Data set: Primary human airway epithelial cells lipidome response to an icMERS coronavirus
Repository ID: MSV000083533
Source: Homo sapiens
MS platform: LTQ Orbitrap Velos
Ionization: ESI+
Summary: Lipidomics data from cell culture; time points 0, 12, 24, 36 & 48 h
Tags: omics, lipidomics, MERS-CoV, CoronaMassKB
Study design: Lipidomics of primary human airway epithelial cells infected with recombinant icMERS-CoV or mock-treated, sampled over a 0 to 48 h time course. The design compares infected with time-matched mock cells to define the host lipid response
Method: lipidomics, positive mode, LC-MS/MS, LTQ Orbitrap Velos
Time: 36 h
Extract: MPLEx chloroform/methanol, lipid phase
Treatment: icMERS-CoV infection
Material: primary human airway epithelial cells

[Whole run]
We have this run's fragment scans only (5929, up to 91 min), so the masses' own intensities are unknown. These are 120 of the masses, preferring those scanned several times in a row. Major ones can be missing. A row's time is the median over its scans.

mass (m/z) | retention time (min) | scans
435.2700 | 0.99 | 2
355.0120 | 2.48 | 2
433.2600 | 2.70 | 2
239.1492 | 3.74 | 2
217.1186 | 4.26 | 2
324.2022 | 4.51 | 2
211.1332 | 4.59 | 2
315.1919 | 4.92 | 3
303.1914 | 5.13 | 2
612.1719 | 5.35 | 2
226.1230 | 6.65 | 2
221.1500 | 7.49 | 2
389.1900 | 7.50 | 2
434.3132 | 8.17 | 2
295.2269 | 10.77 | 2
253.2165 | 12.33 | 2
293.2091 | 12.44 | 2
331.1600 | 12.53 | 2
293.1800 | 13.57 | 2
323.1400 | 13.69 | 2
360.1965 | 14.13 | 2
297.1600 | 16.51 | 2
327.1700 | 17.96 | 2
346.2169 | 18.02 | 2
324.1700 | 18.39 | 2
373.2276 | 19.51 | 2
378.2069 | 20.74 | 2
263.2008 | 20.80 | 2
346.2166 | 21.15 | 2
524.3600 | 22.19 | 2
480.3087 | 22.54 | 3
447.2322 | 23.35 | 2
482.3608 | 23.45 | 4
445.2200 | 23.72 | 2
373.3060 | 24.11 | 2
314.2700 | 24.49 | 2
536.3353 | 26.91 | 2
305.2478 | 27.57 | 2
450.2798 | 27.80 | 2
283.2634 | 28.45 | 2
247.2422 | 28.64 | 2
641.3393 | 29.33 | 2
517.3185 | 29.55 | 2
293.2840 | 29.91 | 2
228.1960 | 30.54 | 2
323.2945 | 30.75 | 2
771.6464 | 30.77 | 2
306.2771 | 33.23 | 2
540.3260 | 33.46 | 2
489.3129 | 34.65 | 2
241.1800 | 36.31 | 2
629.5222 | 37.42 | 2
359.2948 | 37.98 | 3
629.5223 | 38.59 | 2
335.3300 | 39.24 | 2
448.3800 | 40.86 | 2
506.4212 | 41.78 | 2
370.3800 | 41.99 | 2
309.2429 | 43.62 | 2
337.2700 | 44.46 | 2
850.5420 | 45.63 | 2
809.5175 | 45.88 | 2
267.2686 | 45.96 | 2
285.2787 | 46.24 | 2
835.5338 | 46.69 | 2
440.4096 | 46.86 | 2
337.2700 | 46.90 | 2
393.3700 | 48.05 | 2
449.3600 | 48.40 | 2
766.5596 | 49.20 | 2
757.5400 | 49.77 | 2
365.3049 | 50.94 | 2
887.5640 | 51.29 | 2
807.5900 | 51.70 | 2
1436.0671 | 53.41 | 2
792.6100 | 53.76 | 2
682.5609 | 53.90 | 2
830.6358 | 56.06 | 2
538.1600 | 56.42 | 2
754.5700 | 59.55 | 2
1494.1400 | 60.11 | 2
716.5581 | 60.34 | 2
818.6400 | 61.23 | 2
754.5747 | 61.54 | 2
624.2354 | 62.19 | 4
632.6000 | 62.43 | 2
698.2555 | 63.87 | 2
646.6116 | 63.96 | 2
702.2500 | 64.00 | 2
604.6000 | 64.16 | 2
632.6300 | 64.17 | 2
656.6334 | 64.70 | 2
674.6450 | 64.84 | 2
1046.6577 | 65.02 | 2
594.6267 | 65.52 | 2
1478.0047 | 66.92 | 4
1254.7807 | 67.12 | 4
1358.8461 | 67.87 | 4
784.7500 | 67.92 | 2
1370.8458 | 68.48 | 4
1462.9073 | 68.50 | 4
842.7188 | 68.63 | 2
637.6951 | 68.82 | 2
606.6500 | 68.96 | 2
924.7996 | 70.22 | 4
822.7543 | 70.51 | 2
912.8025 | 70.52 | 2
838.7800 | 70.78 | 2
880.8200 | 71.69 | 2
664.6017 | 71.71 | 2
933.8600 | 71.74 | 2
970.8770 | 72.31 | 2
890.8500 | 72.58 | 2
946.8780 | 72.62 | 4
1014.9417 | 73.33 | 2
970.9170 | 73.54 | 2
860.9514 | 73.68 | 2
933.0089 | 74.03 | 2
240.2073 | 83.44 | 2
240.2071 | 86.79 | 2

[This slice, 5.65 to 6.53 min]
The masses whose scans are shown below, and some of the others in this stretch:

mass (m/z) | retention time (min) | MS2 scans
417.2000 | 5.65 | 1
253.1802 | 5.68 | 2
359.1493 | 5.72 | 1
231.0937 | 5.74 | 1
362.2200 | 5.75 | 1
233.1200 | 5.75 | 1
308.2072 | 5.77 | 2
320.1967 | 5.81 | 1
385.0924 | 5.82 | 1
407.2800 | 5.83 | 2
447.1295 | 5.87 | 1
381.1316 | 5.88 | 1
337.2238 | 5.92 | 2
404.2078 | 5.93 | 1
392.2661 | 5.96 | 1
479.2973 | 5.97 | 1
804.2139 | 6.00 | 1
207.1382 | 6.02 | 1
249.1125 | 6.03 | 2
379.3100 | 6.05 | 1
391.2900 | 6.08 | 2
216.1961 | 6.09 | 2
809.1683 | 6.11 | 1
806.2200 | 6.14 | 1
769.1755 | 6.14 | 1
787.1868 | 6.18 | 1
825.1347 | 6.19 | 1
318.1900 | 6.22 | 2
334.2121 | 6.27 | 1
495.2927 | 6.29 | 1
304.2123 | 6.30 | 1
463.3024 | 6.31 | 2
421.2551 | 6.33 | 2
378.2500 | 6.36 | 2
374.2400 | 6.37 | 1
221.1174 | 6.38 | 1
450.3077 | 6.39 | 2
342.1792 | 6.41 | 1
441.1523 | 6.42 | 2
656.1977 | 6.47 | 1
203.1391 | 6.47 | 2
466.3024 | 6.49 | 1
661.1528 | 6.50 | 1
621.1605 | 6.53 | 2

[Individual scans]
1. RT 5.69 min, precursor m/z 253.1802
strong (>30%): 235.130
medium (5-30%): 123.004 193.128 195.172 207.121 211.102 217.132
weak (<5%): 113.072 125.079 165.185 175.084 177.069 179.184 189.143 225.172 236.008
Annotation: The ion is C15H25O3+. A better scan would help confirm this. Some main peaks are unassigned, so the spectrum may be mixed.

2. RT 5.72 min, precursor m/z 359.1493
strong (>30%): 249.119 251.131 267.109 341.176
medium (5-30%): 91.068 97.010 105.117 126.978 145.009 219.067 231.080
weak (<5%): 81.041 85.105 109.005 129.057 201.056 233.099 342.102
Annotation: Tentative composition C20H23O6+. A better scan would help confirm this. Some main peaks are unassigned, so the spectrum may be mixed.

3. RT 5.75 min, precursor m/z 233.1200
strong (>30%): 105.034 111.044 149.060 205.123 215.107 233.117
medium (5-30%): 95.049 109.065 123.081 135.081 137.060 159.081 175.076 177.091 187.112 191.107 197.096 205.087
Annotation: The ion is C14H17O3+. Estimated probability 0.92.
Assigned peaks:
- m/z 95.049 C6H7O+
- m/z 105.034 C7H5O+
- m/z 109.065 C7H9O+
- m/z 111.044 C6H7O2+
- m/z 123.081 C8H11O+
- m/z 135.081 C9H11O+ (loss of C5H6O2)
- m/z 137.060 C8H9O2+ (loss of C6H8O)
- m/z 149.060 C9H9O2+ (loss of C5H8O)
- m/z 159.081 C11H11O+ (loss of C3H6O2)
- m/z 175.076 C11H11O2+ (loss of C3H6O)
- m/z 177.091 C11H13O2+ (loss of C3H4O)
- m/z 187.112 C13H15O+ (loss of CH2O2)
- m/z 191.107 C12H15O2+ (loss of C2H2O)
- m/z 197.096 C14H13O+ (loss of 2 H2O)
- m/z 205.087 C12H13O3+ (loss of C2H4)
- m/z 205.123 C13H17O2+ (loss of CO)
- m/z 215.107 C14H15O2+ (loss of H2O)
- m/z 233.117 C14H17O3+ (precursor)

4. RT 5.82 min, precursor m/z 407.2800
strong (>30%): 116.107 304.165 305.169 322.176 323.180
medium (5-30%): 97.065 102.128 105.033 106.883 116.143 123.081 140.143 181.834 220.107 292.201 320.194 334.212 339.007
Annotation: Low-mass fragments fit 140.143 C9H18N+, 123.081 C8H11O+, 116.143 C7H18N+, 102.128 C6H16N+, 97.065 C6H9O+. No formula scored well. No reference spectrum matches.

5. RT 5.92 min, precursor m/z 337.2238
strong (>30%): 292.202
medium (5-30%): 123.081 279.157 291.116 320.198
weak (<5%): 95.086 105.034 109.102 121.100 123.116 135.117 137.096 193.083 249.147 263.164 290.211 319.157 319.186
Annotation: Best formula C17H28N4O3 as [M+H]+; not identified further.
Assigned peaks:
- m/z 123.081 C8H11O+
- m/z 279.157 C14H21N3O3+•
- m/z 292.202 C16H26N3O2+ (loss of CH3NO)
- m/z 320.198 C17H26N3O3+ (loss of NH3)

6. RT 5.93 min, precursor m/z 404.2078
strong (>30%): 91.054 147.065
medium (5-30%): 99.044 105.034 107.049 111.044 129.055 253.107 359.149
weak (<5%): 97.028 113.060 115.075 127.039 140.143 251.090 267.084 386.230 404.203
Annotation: The ion is C22H30NO6+. Estimated probability 0.94.
Assigned peaks:
- m/z 91.054 C7H7+
- m/z 99.044 C5H7O2+
- m/z 105.034 C7H5O+
- m/z 107.049 C7H7O+
- m/z 111.044 C6H7O2+
- m/z 113.060 C6H9O2+
- m/z 127.039 C6H7O3+
- m/z 129.055 C6H9O3+
- m/z 147.065 C6H11O4+
- m/z 253.107 C13H17O5+
- m/z 359.149 C20H23O6+ (loss of C2H7N)
- m/z 404.203 C22H30NO6+ (precursor)

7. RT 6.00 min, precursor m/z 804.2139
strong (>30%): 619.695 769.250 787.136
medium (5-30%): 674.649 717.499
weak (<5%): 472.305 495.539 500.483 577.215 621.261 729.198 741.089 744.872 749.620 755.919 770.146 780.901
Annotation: Tentative composition C40H38NO17+. Another ion of the same compound would help confirm this. Some main peaks are unassigned, so the spectrum may be mixed.

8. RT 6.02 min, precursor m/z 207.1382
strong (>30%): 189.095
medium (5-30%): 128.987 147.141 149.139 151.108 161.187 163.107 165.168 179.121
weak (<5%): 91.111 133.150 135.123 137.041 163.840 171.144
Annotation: The ion is C13H19O2+. A better scan would help confirm this. Some main peaks are unassigned, so the spectrum may be mixed.

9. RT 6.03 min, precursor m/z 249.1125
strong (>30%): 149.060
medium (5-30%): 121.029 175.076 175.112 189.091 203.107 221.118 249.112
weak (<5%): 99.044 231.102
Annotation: The ion is C14H17O4+. Estimated probability 1.00.
Assigned peaks:
- m/z 121.029 C7H5O2+
- m/z 149.060 C9H9O2+
- m/z 175.076 C11H11O2+ (loss of C3H6O2)
- m/z 175.112 C12H15O+ (loss of C2H2O3)
- m/z 189.091 C12H13O2+ (loss of C2H4O2)
- m/z 203.107 C13H15O2+ (loss of CH2O2)
- m/z 221.118 C13H17O3+ (loss of CO)
- m/z 231.102 C14H15O3+ (loss of H2O)
- m/z 249.112 C14H17O4+ (precursor)

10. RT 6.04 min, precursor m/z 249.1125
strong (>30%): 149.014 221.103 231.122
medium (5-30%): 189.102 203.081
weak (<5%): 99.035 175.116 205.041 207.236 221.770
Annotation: The ion is C14H17O4+. A better scan would help confirm this. Some main peaks are unassigned, so the spectrum may be mixed.

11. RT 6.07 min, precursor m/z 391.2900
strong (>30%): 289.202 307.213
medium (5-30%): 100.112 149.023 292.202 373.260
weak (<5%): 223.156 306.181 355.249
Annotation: Low-mass fragments fit 100.112 C6H14N+. Formula candidates: C18H39N4O5+, score 0.11. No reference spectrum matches.

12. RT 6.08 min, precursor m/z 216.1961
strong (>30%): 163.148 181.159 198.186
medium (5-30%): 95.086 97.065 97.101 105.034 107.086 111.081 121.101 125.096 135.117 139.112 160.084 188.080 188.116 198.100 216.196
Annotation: C12H26NO2+; most likely C12H25NO2 as [M+H]+. No structure assigned. Estimated probability 0.84.
Assigned peaks:
- m/z 95.086 C7H11+
- m/z 97.065 C6H9O+
- m/z 97.101 C7H13+
- m/z 107.086 C8H11+
- m/z 111.081 C7H11O+
- m/z 121.101 C9H13+
- m/z 135.117 C10H15+
- m/z 139.112 C9H15O+
- m/z 163.148 C12H19+ (loss of 2 H2O + NH3)
- m/z 181.159 C12H21O+ (loss of H2O + NH3)
- m/z 198.186 C12H24NO+ (loss of H2O)
- m/z 216.196 C12H26NO2+ (precursor)
Ranked candidates for C12H25NO2 [M+H]+:
- 12-hydroxydodecanamide, NC(=O)CCCCCCCCCCCO 0.16
- 12-Aminododecanoic acid, NCCCCCCCCCCCC(=O)O 0.04
- not listed 0.80

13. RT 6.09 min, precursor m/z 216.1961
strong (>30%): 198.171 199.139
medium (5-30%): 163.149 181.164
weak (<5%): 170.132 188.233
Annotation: Tentative composition C12H26NO2+. Some main peaks are unassigned, so the spectrum may be mixed.

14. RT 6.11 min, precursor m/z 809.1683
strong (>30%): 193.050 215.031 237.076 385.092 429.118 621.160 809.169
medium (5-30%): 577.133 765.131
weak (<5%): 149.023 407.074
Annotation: C40H34NaO17+; most likely C40H34O17 as [M+Na]+. No structure assigned. Estimated probability 0.98. Likely class: Carboxylic acids and derivatives.
Assigned peaks:
- m/z 149.023 C8H5O3+
- m/z 193.050 C10H9O4+
- m/z 215.031 C10H8NaO4+
- m/z 237.076 C12H13O5+
- m/z 809.169 C40H34NaO17+ (precursor)
Ranked candidates for C40H34O17 [M+Na]+:
- O=C(O)c1ccc(C(=O)OCCOC(=O)c2ccc(C(=O)OCCOC(=O)c3ccc(C(=O)OCCOC(=O)c4ccc(C(=O)OCCO)cc4)cc3)cc2)cc1 0.41
- O=C(O)c1ccccc1C(=O)OCCOC(=O)c1ccccc1C(=O)OCCOC(=O)c1ccccc1C(=O)OCCOC(=O)c1ccccc1C(=O)OCCO (in silico) 0.05
- not listed 0.54

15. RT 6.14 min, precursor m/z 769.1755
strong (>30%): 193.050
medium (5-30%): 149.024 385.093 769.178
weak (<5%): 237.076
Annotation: Tentative composition C40H33O16+. Estimated probability 0.69.
Assigned peaks:
- m/z 149.024 C8H5O3+
- m/z 193.050 C10H9O4+
- m/z 385.093 C20H17O8+
- m/z 769.178 C40H33O16+ (precursor)
Ranked candidates for C40H32O16 [M+H]+:
- O=C1OCCOC(=O)c2ccc(cc2)C(=O)OCCOC(=O)c2ccc(cc2)C(=O)OCCOC(=O)c2ccc(cc2)C(=O)OCCOC(=O)c2ccc1cc2 0.33
- not listed 0.67

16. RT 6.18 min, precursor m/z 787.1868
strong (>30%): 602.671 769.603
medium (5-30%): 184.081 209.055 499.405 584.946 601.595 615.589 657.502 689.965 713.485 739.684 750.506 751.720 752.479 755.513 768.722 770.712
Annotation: Appears at about the same time as scan 14, and together they fit one molecule, C40H34O17, as [M+Na]+ there and [M+H]+ here. That would make the ion C40H35O17+.

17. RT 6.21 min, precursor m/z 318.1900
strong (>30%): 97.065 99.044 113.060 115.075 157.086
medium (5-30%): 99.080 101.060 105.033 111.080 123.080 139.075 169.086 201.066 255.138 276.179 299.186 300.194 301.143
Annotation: Mass differences fit C2H2O to 276.179. Low-mass fragments fit 101.060 C5H9O2+. Formula candidates: C15H28NO6+, score 0.25. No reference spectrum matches.

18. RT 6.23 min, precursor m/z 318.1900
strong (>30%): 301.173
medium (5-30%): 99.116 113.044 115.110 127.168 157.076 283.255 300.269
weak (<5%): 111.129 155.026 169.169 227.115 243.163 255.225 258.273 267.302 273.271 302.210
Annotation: The ion is C15H28NO6+. A better scan would help confirm this. Some main peaks are unassigned, so the spectrum may be mixed.

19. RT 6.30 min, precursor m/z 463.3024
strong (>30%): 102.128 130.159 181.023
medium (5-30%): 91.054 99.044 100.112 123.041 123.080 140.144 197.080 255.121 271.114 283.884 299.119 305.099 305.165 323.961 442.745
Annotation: Low-mass fragments fit 140.144 C9H18N+, 130.159 C8H20N+, 102.128 C6H16N+, 100.112 C6H14N+, 91.054 C7H7+. No formula scored well. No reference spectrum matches.

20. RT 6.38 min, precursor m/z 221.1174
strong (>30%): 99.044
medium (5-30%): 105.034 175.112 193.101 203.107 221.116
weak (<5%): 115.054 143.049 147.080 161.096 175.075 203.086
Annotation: The ion is C13H17O3+. Estimated probability 1.00.
Assigned peaks:
- m/z 99.044 C5H7O2+
- m/z 105.034 C7H5O+
- m/z 143.049 C10H7O+
- m/z 175.112 C12H15O+ (loss of CH2O2)
- m/z 203.107 C13H15O2+ (loss of H2O)
- m/z 221.116 C13H17O3+ (precursor)

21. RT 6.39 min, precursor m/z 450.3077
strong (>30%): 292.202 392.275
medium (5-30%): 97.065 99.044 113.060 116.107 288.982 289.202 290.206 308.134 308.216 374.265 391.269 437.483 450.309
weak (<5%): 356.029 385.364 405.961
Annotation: Low-mass fragments fit 116.107 C6H14NO+, 97.065 C6H9O+. No formula scored well. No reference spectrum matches.

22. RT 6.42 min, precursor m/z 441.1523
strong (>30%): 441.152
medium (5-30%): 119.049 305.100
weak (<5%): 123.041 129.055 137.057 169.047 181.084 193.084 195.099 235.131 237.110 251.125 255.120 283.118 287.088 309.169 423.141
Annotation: C22H26NaO8+; most likely C22H26O8 as [M+Na]+. No structure assigned. Estimated probability 0.93. Likely class: Benzene and substituted derivatives.
Assigned peaks:
- m/z 119.049 C8H7O+
- m/z 123.041 C5H8NaO2+
- m/z 169.047 C6H10NaO4+
- m/z 181.084 C8H14NaO3+
- m/z 193.084 C9H14NaO3+
- m/z 195.099 C9H16NaO3+
- m/z 235.131 C12H20NaO3+
- m/z 237.110 C11H18NaO4+
- m/z 255.120 C11H20NaO5+
- m/z 283.118 C14H19O6+
- m/z 305.100 C14H18NaO6+
- m/z 423.141 C22H24NaO7+ (loss of H2O)
- m/z 441.152 C22H26NaO8+ (precursor)
Ranked candidates for C22H26O8 [M+Na]+:
- Cc1ccc(C(=O)OCC(O)C(O)C(O)C(O)COC(=O)c2ccc(C)cc2)cc1 (in silico) 0.13
- O=C(Cc1ccccc1)OCC(O)C(O)C(O)C(O)COC(=O)Cc1ccccc1 0.03
- not listed 0.84

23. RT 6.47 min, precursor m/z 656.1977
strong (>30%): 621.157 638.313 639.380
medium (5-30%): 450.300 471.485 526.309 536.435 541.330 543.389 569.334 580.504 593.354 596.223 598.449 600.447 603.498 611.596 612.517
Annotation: Tentative composition C32H34NO14+. Some main peaks are unassigned, so the spectrum may be mixed.

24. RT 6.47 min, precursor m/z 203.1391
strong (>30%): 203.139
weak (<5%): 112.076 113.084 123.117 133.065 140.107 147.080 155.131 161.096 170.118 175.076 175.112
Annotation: Tentative composition C9H19N2O3+. A better scan would help confirm this.

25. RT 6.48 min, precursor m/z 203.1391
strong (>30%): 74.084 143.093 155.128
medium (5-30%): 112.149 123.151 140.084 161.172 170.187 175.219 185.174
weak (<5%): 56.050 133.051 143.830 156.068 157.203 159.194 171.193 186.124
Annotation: Tentative composition C9H19N2O3+. A better scan would help confirm this. Some main peaks are unassigned, so the spectrum may be mixed.

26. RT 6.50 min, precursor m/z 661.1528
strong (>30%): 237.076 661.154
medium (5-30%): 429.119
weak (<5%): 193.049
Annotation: Tentative composition C32H30NaO14+. Estimated probability 0.65. Likely class: Benzene and substituted derivatives.
Assigned peaks:
- m/z 237.076 C12H13O5+
- m/z 661.154 C32H30NaO14+ (precursor)
Ranked candidates for C32H30O14 [M+Na]+:
- O=C(OCCO)c1ccc(C(=O)OCCOC(=O)c2ccc(C(=O)OCCOC(=O)c3ccc(C(=O)OCCO)cc3)cc2)cc1 0.13
- not listed 0.87

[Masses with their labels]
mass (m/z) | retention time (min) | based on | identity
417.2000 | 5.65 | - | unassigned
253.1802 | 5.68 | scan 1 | probably C15H25O3+ (the spectrum may be mixed)
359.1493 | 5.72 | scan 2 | tentatively C20H23O6+ (the spectrum may be mixed)
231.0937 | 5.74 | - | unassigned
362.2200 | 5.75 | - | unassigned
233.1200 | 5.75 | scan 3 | C14H17O3+
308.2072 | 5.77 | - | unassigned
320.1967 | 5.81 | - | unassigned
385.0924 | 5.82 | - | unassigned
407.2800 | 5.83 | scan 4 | unassigned
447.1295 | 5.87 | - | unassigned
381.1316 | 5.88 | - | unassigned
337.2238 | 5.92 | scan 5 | probably C17H28N4O3 [M+H]+
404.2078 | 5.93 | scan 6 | C22H30NO6+
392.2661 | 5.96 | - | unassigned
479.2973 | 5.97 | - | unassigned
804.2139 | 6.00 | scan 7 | tentatively C40H38NO17+ (the spectrum may be mixed)
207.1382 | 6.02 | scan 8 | probably C13H19O2+ (the spectrum may be mixed)
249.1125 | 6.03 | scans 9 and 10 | C14H17O4+
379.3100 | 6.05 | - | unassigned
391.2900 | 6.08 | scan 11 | unassigned
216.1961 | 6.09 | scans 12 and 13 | probably C12H25NO2 [M+H]+
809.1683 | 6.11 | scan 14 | probably C40H34O17 [M+Na]+
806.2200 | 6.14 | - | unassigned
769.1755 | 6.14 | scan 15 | tentatively C40H33O16+
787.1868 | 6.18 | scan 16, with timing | probably [M+H]+ of the molecule that gives 809.1683 (C40H34O17)
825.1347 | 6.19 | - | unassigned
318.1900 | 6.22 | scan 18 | probably C15H28NO6+ (the spectrum may be mixed)
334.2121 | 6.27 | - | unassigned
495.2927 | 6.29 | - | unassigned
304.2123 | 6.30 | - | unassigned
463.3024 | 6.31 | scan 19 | unassigned
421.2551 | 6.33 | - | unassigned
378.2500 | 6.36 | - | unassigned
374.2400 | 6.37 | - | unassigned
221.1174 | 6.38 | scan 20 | C13H17O3+
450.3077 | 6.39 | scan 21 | unassigned
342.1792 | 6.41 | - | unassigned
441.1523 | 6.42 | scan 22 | probably C22H26O8 [M+Na]+
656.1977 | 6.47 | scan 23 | tentatively C32H34NO14+ (the spectrum may be mixed)
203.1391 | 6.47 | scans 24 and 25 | tentatively C9H19N2O3+
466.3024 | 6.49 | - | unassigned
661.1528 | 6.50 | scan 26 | tentatively C32H30NaO14+
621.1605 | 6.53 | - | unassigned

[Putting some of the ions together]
- At 6.11 min, 2 masses probably come from one molecule, C40H34O17: 809.1683 [M+Na]+ and 787.1868 [M+H]+.